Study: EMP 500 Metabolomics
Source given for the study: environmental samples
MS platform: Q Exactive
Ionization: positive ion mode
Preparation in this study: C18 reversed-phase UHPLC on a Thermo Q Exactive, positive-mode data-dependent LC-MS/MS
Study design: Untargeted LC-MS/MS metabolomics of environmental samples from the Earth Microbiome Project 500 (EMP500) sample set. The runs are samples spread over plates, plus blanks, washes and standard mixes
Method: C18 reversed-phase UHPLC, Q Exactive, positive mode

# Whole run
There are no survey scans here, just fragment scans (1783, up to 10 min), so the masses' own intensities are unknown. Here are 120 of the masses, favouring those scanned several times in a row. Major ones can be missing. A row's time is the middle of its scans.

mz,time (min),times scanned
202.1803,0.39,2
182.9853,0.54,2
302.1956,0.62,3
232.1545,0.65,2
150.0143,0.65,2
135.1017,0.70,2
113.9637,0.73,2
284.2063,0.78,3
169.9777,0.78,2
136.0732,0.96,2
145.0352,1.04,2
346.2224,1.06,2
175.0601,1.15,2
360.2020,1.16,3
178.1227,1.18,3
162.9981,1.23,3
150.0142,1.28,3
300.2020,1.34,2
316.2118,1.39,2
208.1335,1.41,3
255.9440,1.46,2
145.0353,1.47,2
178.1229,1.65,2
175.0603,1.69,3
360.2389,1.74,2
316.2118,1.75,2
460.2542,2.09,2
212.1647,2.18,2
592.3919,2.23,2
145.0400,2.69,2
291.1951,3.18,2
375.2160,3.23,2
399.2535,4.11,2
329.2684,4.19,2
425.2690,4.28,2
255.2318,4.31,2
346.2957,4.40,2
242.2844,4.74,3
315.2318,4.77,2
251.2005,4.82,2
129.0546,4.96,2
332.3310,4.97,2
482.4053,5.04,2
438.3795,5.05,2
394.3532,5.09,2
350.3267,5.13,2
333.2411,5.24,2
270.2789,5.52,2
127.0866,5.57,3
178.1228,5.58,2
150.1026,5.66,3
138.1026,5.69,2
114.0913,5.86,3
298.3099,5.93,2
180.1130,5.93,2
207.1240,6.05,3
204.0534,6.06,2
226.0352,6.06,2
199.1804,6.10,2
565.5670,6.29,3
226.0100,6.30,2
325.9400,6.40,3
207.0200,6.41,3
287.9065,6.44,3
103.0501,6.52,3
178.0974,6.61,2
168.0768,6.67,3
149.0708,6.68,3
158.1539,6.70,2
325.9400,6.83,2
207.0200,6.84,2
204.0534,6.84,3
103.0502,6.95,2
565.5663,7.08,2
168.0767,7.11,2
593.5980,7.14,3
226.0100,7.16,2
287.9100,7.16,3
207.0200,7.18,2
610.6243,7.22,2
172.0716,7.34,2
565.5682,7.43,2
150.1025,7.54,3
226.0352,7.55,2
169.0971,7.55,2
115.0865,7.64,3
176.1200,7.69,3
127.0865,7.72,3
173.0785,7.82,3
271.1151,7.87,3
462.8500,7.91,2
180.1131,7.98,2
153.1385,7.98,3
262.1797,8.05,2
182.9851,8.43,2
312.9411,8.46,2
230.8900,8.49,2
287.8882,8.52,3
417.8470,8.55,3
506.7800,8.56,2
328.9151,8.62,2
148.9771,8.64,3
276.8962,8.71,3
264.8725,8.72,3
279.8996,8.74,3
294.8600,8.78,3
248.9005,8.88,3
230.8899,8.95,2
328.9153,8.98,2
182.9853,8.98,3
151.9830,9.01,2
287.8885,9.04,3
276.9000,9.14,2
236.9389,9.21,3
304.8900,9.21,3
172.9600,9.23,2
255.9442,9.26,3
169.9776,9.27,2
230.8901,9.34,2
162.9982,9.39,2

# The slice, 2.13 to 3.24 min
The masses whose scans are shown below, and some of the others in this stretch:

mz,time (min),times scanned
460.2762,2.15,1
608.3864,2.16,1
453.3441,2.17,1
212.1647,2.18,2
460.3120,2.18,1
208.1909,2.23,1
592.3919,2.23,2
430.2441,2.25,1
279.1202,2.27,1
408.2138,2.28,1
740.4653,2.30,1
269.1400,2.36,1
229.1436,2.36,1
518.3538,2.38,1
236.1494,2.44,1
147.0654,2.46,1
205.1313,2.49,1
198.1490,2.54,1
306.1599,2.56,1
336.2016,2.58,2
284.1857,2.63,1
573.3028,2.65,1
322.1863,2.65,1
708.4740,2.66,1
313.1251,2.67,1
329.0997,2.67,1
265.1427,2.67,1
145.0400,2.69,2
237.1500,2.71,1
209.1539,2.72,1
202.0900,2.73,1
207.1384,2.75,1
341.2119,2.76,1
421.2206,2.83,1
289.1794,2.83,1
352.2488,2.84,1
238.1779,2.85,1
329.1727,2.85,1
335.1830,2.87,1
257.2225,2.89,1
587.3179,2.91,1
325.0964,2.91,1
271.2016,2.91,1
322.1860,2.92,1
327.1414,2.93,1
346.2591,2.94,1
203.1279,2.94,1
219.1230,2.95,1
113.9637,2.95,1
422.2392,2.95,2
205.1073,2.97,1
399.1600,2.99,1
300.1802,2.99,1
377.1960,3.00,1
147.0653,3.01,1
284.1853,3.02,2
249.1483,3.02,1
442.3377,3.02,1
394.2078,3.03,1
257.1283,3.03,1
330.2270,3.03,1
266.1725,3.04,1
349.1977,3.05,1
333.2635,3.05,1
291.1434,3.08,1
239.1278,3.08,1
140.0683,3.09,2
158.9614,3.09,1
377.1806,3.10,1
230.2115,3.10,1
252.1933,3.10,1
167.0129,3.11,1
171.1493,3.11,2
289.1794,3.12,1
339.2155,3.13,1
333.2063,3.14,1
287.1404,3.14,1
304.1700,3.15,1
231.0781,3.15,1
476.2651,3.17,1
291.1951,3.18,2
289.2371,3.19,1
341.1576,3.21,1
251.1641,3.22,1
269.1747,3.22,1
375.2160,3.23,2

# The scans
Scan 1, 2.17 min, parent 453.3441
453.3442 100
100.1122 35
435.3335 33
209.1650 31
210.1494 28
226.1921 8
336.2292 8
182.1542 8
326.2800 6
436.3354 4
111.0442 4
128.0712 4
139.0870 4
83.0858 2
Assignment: Ion formula C24H45N4O4+; adduct and structure open.
Peaks: 83.0858 = C6H11+; 100.1122 = C6H14N+; 111.0442 = C6H7O2+; 128.0712 = C6H10NO2+; 139.0870 = C7H11N2O+; 182.1542 = C11H20NO+; 209.1650 = C12H21N2O+; 210.1494 = C12H20NO2+; 226.1921 = C12H24N3O+; 326.2800 = C18H36N3O2+; 336.2292 = C18H30N3O3+; 435.3335 = C24H43N4O3+ loss of H2O; 453.3442 = precursor

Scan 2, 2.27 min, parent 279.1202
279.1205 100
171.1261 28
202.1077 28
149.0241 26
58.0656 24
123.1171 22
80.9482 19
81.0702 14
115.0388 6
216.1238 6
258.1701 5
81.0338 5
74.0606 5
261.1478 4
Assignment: Best ion formula, uncertain: C13H20NaO5+. A better scan would help confirm this.

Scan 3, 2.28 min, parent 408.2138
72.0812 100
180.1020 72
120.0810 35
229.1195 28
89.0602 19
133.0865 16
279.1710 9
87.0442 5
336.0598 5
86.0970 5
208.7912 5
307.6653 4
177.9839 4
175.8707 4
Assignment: Ion C20H30N3O6+, likely [M+H]+ of C20H29N3O6; structure open.
Peaks: 72.0812 = C4H10N+; 86.0970 = C5H12N+; 87.0442 = C4H7O2+; 89.0602 = C4H9O2+; 120.0810 = C8H10N+; 133.0865 = C6H13O3+; 180.1020 = C10H14NO2+; 229.1195 = C10H17N2O4+; 279.1710 = C15H23N2O3+

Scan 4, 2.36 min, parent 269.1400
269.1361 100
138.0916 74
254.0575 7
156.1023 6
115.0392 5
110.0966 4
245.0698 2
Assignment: Low-mass fragments fit 115.0392 C5H7O3+, 110.0966 C7H12N+. Ranked ion formulas (unconfirmed): C15H17N4O+ 0.36. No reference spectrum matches.

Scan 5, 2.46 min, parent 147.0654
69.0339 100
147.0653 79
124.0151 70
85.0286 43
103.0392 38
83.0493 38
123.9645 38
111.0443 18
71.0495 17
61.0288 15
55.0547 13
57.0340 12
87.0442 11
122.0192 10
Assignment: Ion formula C6H11O4+; adduct and structure open.
Peaks: 55.0547 = C4H7+ loss of C2H4O4; 57.0340 = C3H5O+ loss of C3H6O3; 61.0288 = C2H5O2+ loss of C4H6O2; 69.0339 = C4H5O+ loss of C2H6O3; 71.0495 = C4H7O+ loss of C2H4O3; 83.0493 = C5H7O+ loss of CH2O2 + H2O; 85.0286 = C4H5O2+ loss of C2H6O2; 87.0442 = C4H7O2+ loss of C2H4O2; 103.0392 = C4H7O3+ loss of C2H4O; 111.0443 = C6H7O2+ loss of 2 H2O; 147.0653 = precursor
Candidates, with the chance of each: Isosorbide, OC1COC2C(O)COC12 as [M+H]+, p=0.21; 1,5-anhydro-glucitol, OCC1OCC(O)C(O)C1O as [M+H-H2O]+, p=0.08; Arabino-2-deoxyhexose, OCC1OC(O)CC(O)C1O as [M+H-H2O]+, p=0.07; 2-[(1R)-1,2-dihydroxyethyl]oxolane-3,4-diol, OCC(O)C1OCC(O)C1O as [M+H-H2O]+, p=0.05; 5-[(1R)-1,2-dihydroxyethyl]oxolane-2,4-diol, OCC(O)C1OC(O)CC1O as [M+H-H2O]+, p=0.03; other, p=0.56

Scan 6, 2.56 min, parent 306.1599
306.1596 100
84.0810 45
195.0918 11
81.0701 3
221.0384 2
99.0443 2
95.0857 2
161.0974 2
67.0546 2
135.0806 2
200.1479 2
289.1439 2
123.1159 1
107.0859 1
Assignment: Ion C19H20N3O+, likely [M+H]+ of C19H19N3O; structure open.
Peaks: 81.0701 = C6H9+; 84.0810 = C5H10N+; 95.0857 = C7H11+; 195.0918 = C13H11N2+; 306.1596 = precursor

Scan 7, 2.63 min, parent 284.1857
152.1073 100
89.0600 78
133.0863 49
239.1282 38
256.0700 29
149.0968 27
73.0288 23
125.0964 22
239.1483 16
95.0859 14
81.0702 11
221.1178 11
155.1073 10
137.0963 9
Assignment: Ion formula C15H26NO4+; adduct and structure open.
Peaks: 73.0288 = C3H5O2+; 81.0702 = C6H9+; 95.0859 = C7H11+; 125.0964 = C8H13O+; 137.0963 = C9H13O+; 149.0968 = C10H13O+; 152.1073 = C9H14NO+; 155.1073 = C9H15O2+; 221.1178 = C13H17O3+; 239.1282 = C13H19O4+ loss of C2H7N

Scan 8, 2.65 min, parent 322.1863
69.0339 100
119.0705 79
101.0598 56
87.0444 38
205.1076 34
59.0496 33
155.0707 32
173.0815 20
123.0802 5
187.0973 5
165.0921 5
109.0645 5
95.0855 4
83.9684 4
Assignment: Ion formula C14H28NO7+; adduct and structure open. Class: Carboxylic acids and derivatives.
Peaks: 59.0496 = C3H7O+; 69.0339 = C4H5O+; 87.0444 = C4H7O2+; 101.0598 = C5H9O2+; 109.0645 = C7H9O+; 119.0705 = C5H11O3+; 123.0802 = C8H11O+; 155.0707 = C8H11O3+; 165.0921 = C10H13O2+; 173.0815 = C8H13O4+; 187.0973 = C9H15O4+; 205.1076 = C9H17O5+

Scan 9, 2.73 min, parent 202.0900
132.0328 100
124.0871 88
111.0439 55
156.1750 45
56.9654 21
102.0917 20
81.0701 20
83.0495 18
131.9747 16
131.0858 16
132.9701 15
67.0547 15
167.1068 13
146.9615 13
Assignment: Low-mass fragments fit 102.0917 C5H12NO+, 83.0495 C5H7O+, 81.0701 C6H9+, 67.0547 C5H7+. Formula: undetermined. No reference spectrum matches.

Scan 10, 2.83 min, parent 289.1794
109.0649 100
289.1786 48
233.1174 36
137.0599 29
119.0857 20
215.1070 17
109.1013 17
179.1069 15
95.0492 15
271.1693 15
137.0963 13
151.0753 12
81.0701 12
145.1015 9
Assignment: Ion formula C18H25O3+; adduct and structure open.
Peaks: 81.0701 = C6H9+; 95.0492 = C6H7O+; 109.0649 = C7H9O+; 109.1013 = C8H13+; 119.0857 = C9H11+; 137.0599 = C8H9O2+; 137.0963 = C9H13O+; 145.1015 = C11H13+; 151.0753 = C9H11O2+; 179.1069 = C11H15O2+; 215.1070 = C14H15O2+ loss of C4H10O; 233.1174 = C14H17O3+ loss of C4H8; 271.1693 = C18H23O2+ loss of H2O; 289.1786 = precursor

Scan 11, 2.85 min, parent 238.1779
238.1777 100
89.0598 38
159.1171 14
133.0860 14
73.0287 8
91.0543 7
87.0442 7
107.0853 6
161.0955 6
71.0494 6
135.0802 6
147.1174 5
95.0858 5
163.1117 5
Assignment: Ion formula C12H25NNaO2+; adduct and structure open. This ion alone may not settle the call.
Peaks: 71.0494 = C4H7O+; 73.0287 = C3H5O2+; 87.0442 = C4H7O2+; 91.0543 = C7H7+; 95.0858 = C7H11+; 107.0853 = C8H11+; 147.1174 = C11H15+; 238.1777 = precursor

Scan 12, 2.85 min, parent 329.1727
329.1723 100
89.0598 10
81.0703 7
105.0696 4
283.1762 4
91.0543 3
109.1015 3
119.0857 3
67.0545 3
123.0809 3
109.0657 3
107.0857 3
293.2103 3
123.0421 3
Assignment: Ion C18H26NaO4+, likely [M+Na]+ of C18H26O4; structure open. A better scan would help confirm this.
Peaks: 67.0545 = C5H7+; 81.0703 = C6H9+; 91.0543 = C7H7+; 105.0696 = C8H9+; 107.0857 = C8H11+; 109.0657 = C7H9O+; 109.1015 = C8H13+; 119.0857 = C9H11+; 123.0421 = C5H8NaO2+; 123.0809 = C8H11O+; 329.1723 = precursor

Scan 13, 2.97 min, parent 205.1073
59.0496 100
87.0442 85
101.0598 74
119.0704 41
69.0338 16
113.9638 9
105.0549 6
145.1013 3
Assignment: Ion C9H17O5+, likely [M+H]+ of C9H16O5; structure open.
Peaks: 59.0496 = C3H7O+; 69.0338 = C4H5O+; 87.0442 = C4H7O2+; 101.0598 = C5H9O2+; 105.0549 = C4H9O3+; 119.0704 = C5H11O3+ loss of C4H6O2
Candidates for C9H16O5 [M+H]+, with the chance of each: [(2R)-4-methoxy-4-oxobutan-2-yl] (3R)-3-hydroxybutanoate, COC(=O)CC(C)OC(=O)CC(C)O (in silico), p=0.11; other, p=0.89

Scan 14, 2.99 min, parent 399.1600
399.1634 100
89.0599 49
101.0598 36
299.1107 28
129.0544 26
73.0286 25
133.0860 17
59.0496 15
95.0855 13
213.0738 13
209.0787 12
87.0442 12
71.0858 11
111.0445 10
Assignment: Ion C17H28NaO9+, likely [M+Na]+ of C17H28O9; structure open.
Peaks: 59.0496 = C3H7O+; 71.0858 = C5H11+; 73.0286 = C3H5O2+; 87.0442 = C4H7O2+; 89.0599 = C4H9O2+; 95.0855 = C7H11+; 101.0598 = C5H9O2+; 111.0445 = C6H7O2+; 129.0544 = C6H9O3+; 133.0860 = C6H13O3+; 209.0787 = C9H14NaO4+; 213.0738 = C8H14NaO5+; 299.1107 = C12H20NaO7+; 399.1634 = precursor

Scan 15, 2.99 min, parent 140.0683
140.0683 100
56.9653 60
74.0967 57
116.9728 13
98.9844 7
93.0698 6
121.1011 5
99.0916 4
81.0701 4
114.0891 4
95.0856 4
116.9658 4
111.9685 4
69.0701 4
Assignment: Best ion formula, uncertain: C5H11NNaO2+. The call may need more than this one scan. Some main peaks are unassigned, so the spectrum may be mixed.

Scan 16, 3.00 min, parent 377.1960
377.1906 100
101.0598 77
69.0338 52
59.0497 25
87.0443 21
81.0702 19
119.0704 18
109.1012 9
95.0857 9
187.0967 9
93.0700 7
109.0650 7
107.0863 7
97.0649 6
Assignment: Ranked ion formulas (unconfirmed): C21H29O6+ 0.79. Assuming C21H29O6+: fragment formulas: 187.0967 C9H15O4+, 119.0704 C5H11O3+, 109.1012 C8H13+, 109.0650 C7H9O+, 107.0863 C8H11+, 101.0598 C5H9O2+, 97.0649 C6H9O+, 95.0857 C7H11+, 93.0700 C7H9+, 87.0443 C4H7O2+, 81.0702 C6H9+, 69.0338 C4H5O+, 59.0497 C3H7O+. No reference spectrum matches.

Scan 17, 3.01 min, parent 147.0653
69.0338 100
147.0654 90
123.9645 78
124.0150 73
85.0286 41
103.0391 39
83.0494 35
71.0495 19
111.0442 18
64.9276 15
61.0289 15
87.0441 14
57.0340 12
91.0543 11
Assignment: Ion formula C6H11O4+; adduct and structure open.
Peaks: 57.0340 = C3H5O+ loss of C3H6O3; 61.0289 = C2H5O2+ loss of C4H6O2; 69.0338 = C4H5O+ loss of C2H6O3; 71.0495 = C4H7O+ loss of C2H4O3; 83.0494 = C5H7O+ loss of CH2O2 + H2O; 85.0286 = C4H5O2+ loss of C2H6O2; 87.0441 = C4H7O2+ loss of C2H4O2; 103.0391 = C4H7O3+ loss of C2H4O; 111.0442 = C6H7O2+ loss of 2 H2O; 147.0654 = precursor
Candidates, with the chance of each: Isosorbide, OC1COC2C(O)COC12 as [M+H]+, p=0.21; 1,5-anhydro-glucitol, OCC1OCC(O)C(O)C1O as [M+H-H2O]+, p=0.08; Arabino-2-deoxyhexose, OCC1OC(O)CC(O)C1O as [M+H-H2O]+, p=0.07; 2-[(1R)-1,2-dihydroxyethyl]oxolane-3,4-diol, OCC(O)C1OCC(O)C1O as [M+H-H2O]+, p=0.05; 5-[(1R)-1,2-dihydroxyethyl]oxolane-2,4-diol, OCC(O)C1OC(O)CC1O as [M+H-H2O]+, p=0.03; other, p=0.56

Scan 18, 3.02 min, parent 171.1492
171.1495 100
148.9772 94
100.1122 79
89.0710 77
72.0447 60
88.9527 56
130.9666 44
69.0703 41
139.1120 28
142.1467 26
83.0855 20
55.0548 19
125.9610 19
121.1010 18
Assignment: Ion C9H19N2O+, likely [M+H]+ of C9H18N2O; structure open.
Peaks: 55.0548 = C4H7+; 69.0703 = C5H9+; 72.0447 = C3H6NO+ loss of C6H13N; 83.0855 = C6H11+ loss of C3H8N2O; 89.0710 = C3H9N2O+ loss of C6H10; 100.1122 = C6H14N+ loss of C3H5NO; 171.1495 = precursor
Candidates for C9H18N2O [M+H]+, with the chance of each: 3-Cyclohexyl-1,1-dimethylurea, CN(C)C(=O)NC1CCCCC1, p=0.32; 1-Cyclohexyl-3-ethylurea, CCNC(=O)NC1CCCCC1, p=0.04; other, p=0.64

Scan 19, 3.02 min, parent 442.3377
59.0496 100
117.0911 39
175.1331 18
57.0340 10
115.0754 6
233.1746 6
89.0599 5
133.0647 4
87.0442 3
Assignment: [M+NH4]+ of C21H44O8, probably PPG (7), CC(O)COC(C)COC(C)COC(C)COC(C)COC(C)COC(C)CO. Class: Organooxygen compounds.
Peaks: 57.0340 = C3H5O+; 59.0496 = C3H7O+; 89.0599 = C4H9O2+; 115.0754 = C6H11O2+; 117.0911 = C6H13O2+; 175.1331 = C9H19O3+; 233.1746 = C12H25O4+
Candidates for C21H44O8 [M+NH4]+, with the chance of each: PPG (7), CC(O)COC(C)COC(C)COC(C)COC(C)COC(C)COC(C)CO, p=0.85; CC(O)COCC(C)OCC(C)OCC(C)OCC(C)OCC(C)OCC(C)O, p=0.03; other, p=0.12

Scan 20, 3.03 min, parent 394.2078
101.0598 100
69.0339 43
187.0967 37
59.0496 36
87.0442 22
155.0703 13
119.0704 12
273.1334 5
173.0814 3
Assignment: Best ion formula, uncertain: C17H32NO9+.
Peaks: 59.0496 = C3H7O+; 69.0339 = C4H5O+; 87.0442 = C4H7O2+; 101.0598 = C5H9O2+; 119.0704 = C5H11O3+; 155.0703 = C8H11O3+; 187.0967 = C9H15O4+; 273.1334 = C13H21O6+
Candidates for C17H28O9 [M+NH4]+, with the chance of each: COC(=O)CC(C)OC(=O)CC(C)OC(=O)CC(C)OC(=O)CC(C)O (in silico), p=0.13; other, p=0.87

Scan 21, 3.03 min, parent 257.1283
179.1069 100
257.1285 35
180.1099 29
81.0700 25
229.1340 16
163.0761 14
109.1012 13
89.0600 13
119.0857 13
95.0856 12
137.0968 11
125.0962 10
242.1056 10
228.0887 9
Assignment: Best ion formula, uncertain: C15H17N2O2+. A better scan would help confirm this.
Peaks: 81.0700 = C6H9+; 95.0856 = C7H11+; 109.1012 = C8H13+; 119.0857 = C9H11+; 125.0962 = C8H13O+; 137.0968 = C9H13O+; 163.0761 = C10H11O2+ loss of C5H6N2; 179.1069 = C11H15O2+ loss of C4H2N2; 229.1340 = C14H17N2O+ loss of CO; 257.1285 = precursor

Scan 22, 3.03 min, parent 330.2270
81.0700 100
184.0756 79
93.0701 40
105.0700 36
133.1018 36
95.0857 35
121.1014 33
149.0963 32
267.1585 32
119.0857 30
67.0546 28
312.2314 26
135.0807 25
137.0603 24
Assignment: Low-mass fragments fit 133.1018 C10H13+, 121.1014 C9H13+, 119.0857 C9H11+, 105.0700 C8H9+, 95.0857 C7H11+, 93.0701 C7H9+, 81.0700 C6H9+, 67.0546 C5H7+. Formula: undetermined. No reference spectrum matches.

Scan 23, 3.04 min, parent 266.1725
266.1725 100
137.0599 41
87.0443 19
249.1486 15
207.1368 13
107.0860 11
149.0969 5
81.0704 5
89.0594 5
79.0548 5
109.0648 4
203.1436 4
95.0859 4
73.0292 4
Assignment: Best ion formula, uncertain: C13H25NNaO3+. This ion alone may not settle the call.
Peaks: 73.0292 = C3H5O2+; 79.0548 = C6H7+; 81.0704 = C6H9+; 87.0443 = C4H7O2+; 95.0859 = C7H11+; 107.0860 = C8H11+; 109.0648 = C7H9O+; 137.0599 = C8H9O2+; 149.0969 = C10H13O+; 207.1368 = C11H20NaO2+ loss of C2H5NO; 266.1725 = precursor

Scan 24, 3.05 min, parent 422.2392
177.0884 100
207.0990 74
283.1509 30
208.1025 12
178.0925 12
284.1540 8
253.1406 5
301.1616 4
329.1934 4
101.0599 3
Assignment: Best ion formula, uncertain: C19H36NO9+. A better scan would help confirm this. Some main peaks are unassigned, so the spectrum may be mixed.

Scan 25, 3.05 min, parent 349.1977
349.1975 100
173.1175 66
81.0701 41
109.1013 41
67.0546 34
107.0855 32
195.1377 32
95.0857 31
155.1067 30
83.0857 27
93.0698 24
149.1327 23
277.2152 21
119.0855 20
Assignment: Best ion formula, uncertain: C18H30NaO5+.
Peaks: 67.0546 = C5H7+; 81.0701 = C6H9+; 83.0857 = C6H11+; 93.0698 = C7H9+; 95.0857 = C7H11+; 107.0855 = C8H11+; 109.1013 = C8H13+; 119.0855 = C9H11+; 149.1327 = C11H17+; 155.1067 = C9H15O2+; 173.1175 = C9H17O3+; 195.1377 = C12H19O2+; 349.1975 = precursor

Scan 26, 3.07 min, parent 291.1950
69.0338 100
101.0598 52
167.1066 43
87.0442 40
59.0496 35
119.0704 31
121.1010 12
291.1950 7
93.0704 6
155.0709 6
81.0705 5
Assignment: Ion formula C18H27O3+; adduct and structure open.
Peaks: 59.0496 = C3H7O+; 69.0338 = C4H5O+; 81.0705 = C6H9+; 87.0442 = C4H7O2+; 93.0704 = C7H9+; 101.0598 = C5H9O2+; 119.0704 = C5H11O3+; 121.1010 = C9H13+; 155.0709 = C8H11O3+; 167.1066 = C10H15O2+; 291.1950 = precursor

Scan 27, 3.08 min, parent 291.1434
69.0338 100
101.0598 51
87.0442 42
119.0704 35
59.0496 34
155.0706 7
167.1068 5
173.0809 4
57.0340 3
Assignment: [M+H]+ of C13H22O7; best candidate, uncertain: COC(=O)CC(C)OC(=O)CC(C)OC(=O)CC(C)O. Class: Carboxylic acids and derivatives.
Peaks: 59.0496 = C3H7O+; 69.0338 = C4H5O+; 87.0442 = C4H7O2+; 101.0598 = C5H9O2+; 119.0704 = C5H11O3+; 155.0706 = C8H11O3+; 167.1068 = C10H15O2+; 173.0809 = C8H13O4+
Candidates for C13H22O7 [M+H]+, with the chance of each: COC(=O)CC(C)OC(=O)CC(C)OC(=O)CC(C)O, p=0.54; 3-[3-(4-hydroxybutanoyloxy)pentanoyloxy]butanoic acid, CCC(CC(=O)OC(C)CC(=O)O)OC(=O)CCCO, p=0.04; other, p=0.42

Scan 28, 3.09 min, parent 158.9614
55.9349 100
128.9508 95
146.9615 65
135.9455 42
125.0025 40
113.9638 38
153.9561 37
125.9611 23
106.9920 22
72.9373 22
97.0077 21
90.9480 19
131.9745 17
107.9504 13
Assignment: Reads as salt cluster ion.

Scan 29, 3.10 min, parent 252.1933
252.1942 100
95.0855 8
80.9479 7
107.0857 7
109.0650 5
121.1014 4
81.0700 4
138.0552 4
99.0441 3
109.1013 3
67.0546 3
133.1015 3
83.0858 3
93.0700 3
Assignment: Ion C13H27NNaO2+, likely [M+Na]+ of C13H27NO2; structure open. Class: Fatty Acyls. This ion alone may not settle the call.
Peaks: 67.0546 = C5H7+; 81.0700 = C6H9+; 83.0858 = C6H11+; 93.0700 = C7H9+; 95.0855 = C7H11+; 99.0441 = C5H7O2+; 107.0857 = C8H11+; 109.0650 = C7H9O+; 109.1013 = C8H13+; 121.1014 = C9H13+; 133.1015 = C10H13+; 252.1942 = precursor

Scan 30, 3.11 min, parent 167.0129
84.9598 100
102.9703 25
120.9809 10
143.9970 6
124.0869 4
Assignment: Reads as calcium adduct ion (CaC5H7N2O2+).

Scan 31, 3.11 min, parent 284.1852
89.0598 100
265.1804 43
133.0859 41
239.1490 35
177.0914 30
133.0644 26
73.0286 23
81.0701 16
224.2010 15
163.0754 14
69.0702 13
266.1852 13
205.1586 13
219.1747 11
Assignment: Best ion formula, uncertain: C15H26NO4+.
Peaks: 69.0702 = C5H9+; 73.0286 = C3H5O2+; 81.0701 = C6H9+; 133.0644 = C9H9O+; 205.1586 = C14H21O+ loss of CH5NO3

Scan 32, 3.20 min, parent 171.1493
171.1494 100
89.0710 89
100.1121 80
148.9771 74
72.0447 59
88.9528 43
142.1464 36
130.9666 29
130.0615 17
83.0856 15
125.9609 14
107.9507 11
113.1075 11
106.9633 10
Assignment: Ion C9H19N2O+, likely [M+H]+ of C9H18N2O; structure open.
Peaks: 72.0447 = C3H6NO+ loss of C6H13N; 83.0856 = C6H11+ loss of C3H8N2O; 89.0710 = C3H9N2O+ loss of C6H10; 100.1121 = C6H14N+ loss of C3H5NO; 113.1075 = C6H13N2+ loss of C3H6O; 171.1494 = precursor
Candidates for C9H18N2O [M+H]+, with the chance of each: 3-Cyclohexyl-1,1-dimethylurea, CN(C)C(=O)NC1CCCCC1, p=0.33; 1-Cyclohexyl-3-ethylurea, CCNC(=O)NC1CCCCC1, p=0.04; other, p=0.63

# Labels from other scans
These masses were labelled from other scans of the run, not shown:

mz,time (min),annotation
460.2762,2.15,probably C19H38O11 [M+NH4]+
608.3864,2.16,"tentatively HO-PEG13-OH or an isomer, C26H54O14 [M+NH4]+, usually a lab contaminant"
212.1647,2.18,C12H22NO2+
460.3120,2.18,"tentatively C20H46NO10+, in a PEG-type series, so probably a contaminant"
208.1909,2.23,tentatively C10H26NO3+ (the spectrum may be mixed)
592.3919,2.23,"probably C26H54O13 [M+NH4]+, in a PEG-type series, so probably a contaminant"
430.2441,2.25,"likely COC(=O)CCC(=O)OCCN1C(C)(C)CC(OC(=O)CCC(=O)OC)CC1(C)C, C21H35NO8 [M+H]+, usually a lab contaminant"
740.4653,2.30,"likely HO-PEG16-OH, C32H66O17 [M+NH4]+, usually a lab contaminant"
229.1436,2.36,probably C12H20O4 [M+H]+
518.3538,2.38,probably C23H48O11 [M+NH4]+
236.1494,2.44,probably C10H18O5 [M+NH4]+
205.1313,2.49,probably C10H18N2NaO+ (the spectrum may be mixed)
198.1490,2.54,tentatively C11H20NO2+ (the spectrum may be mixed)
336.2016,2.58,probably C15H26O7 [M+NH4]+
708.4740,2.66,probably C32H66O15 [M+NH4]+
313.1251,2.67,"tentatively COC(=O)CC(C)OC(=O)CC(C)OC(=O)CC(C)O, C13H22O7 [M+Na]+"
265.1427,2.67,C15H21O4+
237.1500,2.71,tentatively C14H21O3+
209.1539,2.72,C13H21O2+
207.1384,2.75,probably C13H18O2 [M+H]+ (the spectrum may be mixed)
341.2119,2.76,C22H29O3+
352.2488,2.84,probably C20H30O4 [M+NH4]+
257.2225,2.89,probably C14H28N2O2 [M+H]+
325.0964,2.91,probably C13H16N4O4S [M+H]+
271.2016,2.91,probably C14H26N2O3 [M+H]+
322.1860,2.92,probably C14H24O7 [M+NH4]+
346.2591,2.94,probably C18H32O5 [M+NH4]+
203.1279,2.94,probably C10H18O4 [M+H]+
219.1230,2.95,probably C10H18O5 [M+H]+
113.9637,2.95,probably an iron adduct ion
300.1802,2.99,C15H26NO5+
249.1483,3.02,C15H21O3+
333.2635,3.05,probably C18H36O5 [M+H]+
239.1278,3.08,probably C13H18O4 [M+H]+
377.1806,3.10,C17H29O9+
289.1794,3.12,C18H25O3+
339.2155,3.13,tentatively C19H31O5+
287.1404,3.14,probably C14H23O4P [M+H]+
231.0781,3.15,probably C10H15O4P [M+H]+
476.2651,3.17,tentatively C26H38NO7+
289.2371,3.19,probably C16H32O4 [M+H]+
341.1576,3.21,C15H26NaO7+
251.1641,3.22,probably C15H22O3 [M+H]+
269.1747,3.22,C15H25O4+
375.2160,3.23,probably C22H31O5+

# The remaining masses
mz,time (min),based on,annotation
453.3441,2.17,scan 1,C24H45N4O4+
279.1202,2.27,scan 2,tentatively C13H20NaO5+
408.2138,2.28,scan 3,probably C20H29N3O6 [M+H]+
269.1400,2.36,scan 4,unknown
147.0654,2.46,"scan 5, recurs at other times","C6H11O4+ (perhaps background, or a peak's tail)"
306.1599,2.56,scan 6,probably C19H19N3O [M+H]+
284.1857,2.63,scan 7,C15H26NO4+
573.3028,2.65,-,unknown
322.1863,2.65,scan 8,C14H28NO7+
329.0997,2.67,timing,probably [M+K]+ of the molecule that gives 313.1251 (tentatively COC(=O)CC(C)OC(=O)CC(C)OC(=O)CC(C)O)
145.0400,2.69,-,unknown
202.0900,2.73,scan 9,unknown
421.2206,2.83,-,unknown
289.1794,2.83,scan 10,C18H25O3+
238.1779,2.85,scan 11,probably C12H25NNaO2+
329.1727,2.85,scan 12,probably C18H26O4 [M+Na]+
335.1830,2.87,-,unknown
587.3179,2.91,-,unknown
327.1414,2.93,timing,probably [M+Na]+ of the molecule that gives 322.1860 (C14H24O7)
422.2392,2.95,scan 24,tentatively C19H36NO9+ (the spectrum may be mixed)
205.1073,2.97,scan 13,probably C9H16O5 [M+H]+
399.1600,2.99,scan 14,probably C17H28O9 [M+Na]+
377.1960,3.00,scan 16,unknown
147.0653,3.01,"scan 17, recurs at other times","C6H11O4+ (perhaps background, or a peak's tail)"
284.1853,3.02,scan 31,tentatively C15H26NO4+
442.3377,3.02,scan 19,"likely PPG (7), C21H44O8 [M+NH4]+, usually a lab contaminant"
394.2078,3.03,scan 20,tentatively C17H32NO9+
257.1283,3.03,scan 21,tentatively C15H17N2O2+
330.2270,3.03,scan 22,unknown
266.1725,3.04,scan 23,tentatively C13H25NNaO3+
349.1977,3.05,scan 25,tentatively C18H30NaO5+
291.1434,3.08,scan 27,"tentatively COC(=O)CC(C)OC(=O)CC(C)OC(=O)CC(C)O, C13H22O7 [M+H]+"
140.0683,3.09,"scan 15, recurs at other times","tentatively C5H11NNaO2+ (the spectrum may be mixed) (perhaps background, or a peak's tail)"
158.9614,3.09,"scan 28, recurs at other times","probably a salt cluster ion (perhaps background, or a peak's tail)"
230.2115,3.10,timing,probably [M+H]+ of the molecule that gives 252.1933 (C13H27NO2)
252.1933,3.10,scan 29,probably C13H27NO2 [M+Na]+
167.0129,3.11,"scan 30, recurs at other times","probably a calcium adduct ion (perhaps background, or a peak's tail)"
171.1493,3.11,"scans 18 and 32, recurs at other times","probably C9H18N2O [M+H]+ (perhaps background, or a peak's tail)"
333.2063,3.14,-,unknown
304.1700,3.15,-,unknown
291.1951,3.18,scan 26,C18H27O3+

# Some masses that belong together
- At 2.67 min, 2 masses probably come from one molecule, tentatively COC(=O)CC(C)OC(=O)CC(C)OC(=O)CC(C)O (C13H22O7): 313.1251 [M+Na]+ and 329.0997 [M+K]+.
- At 2.92 min, 2 masses probably come from one molecule, C14H24O7: 322.1860 [M+NH4]+ and 327.1414 [M+Na]+.
- At 3.10 min, 2 masses probably come from one molecule, C13H27NO2: 252.1933 [M+Na]+ and 230.2115 [M+H]+.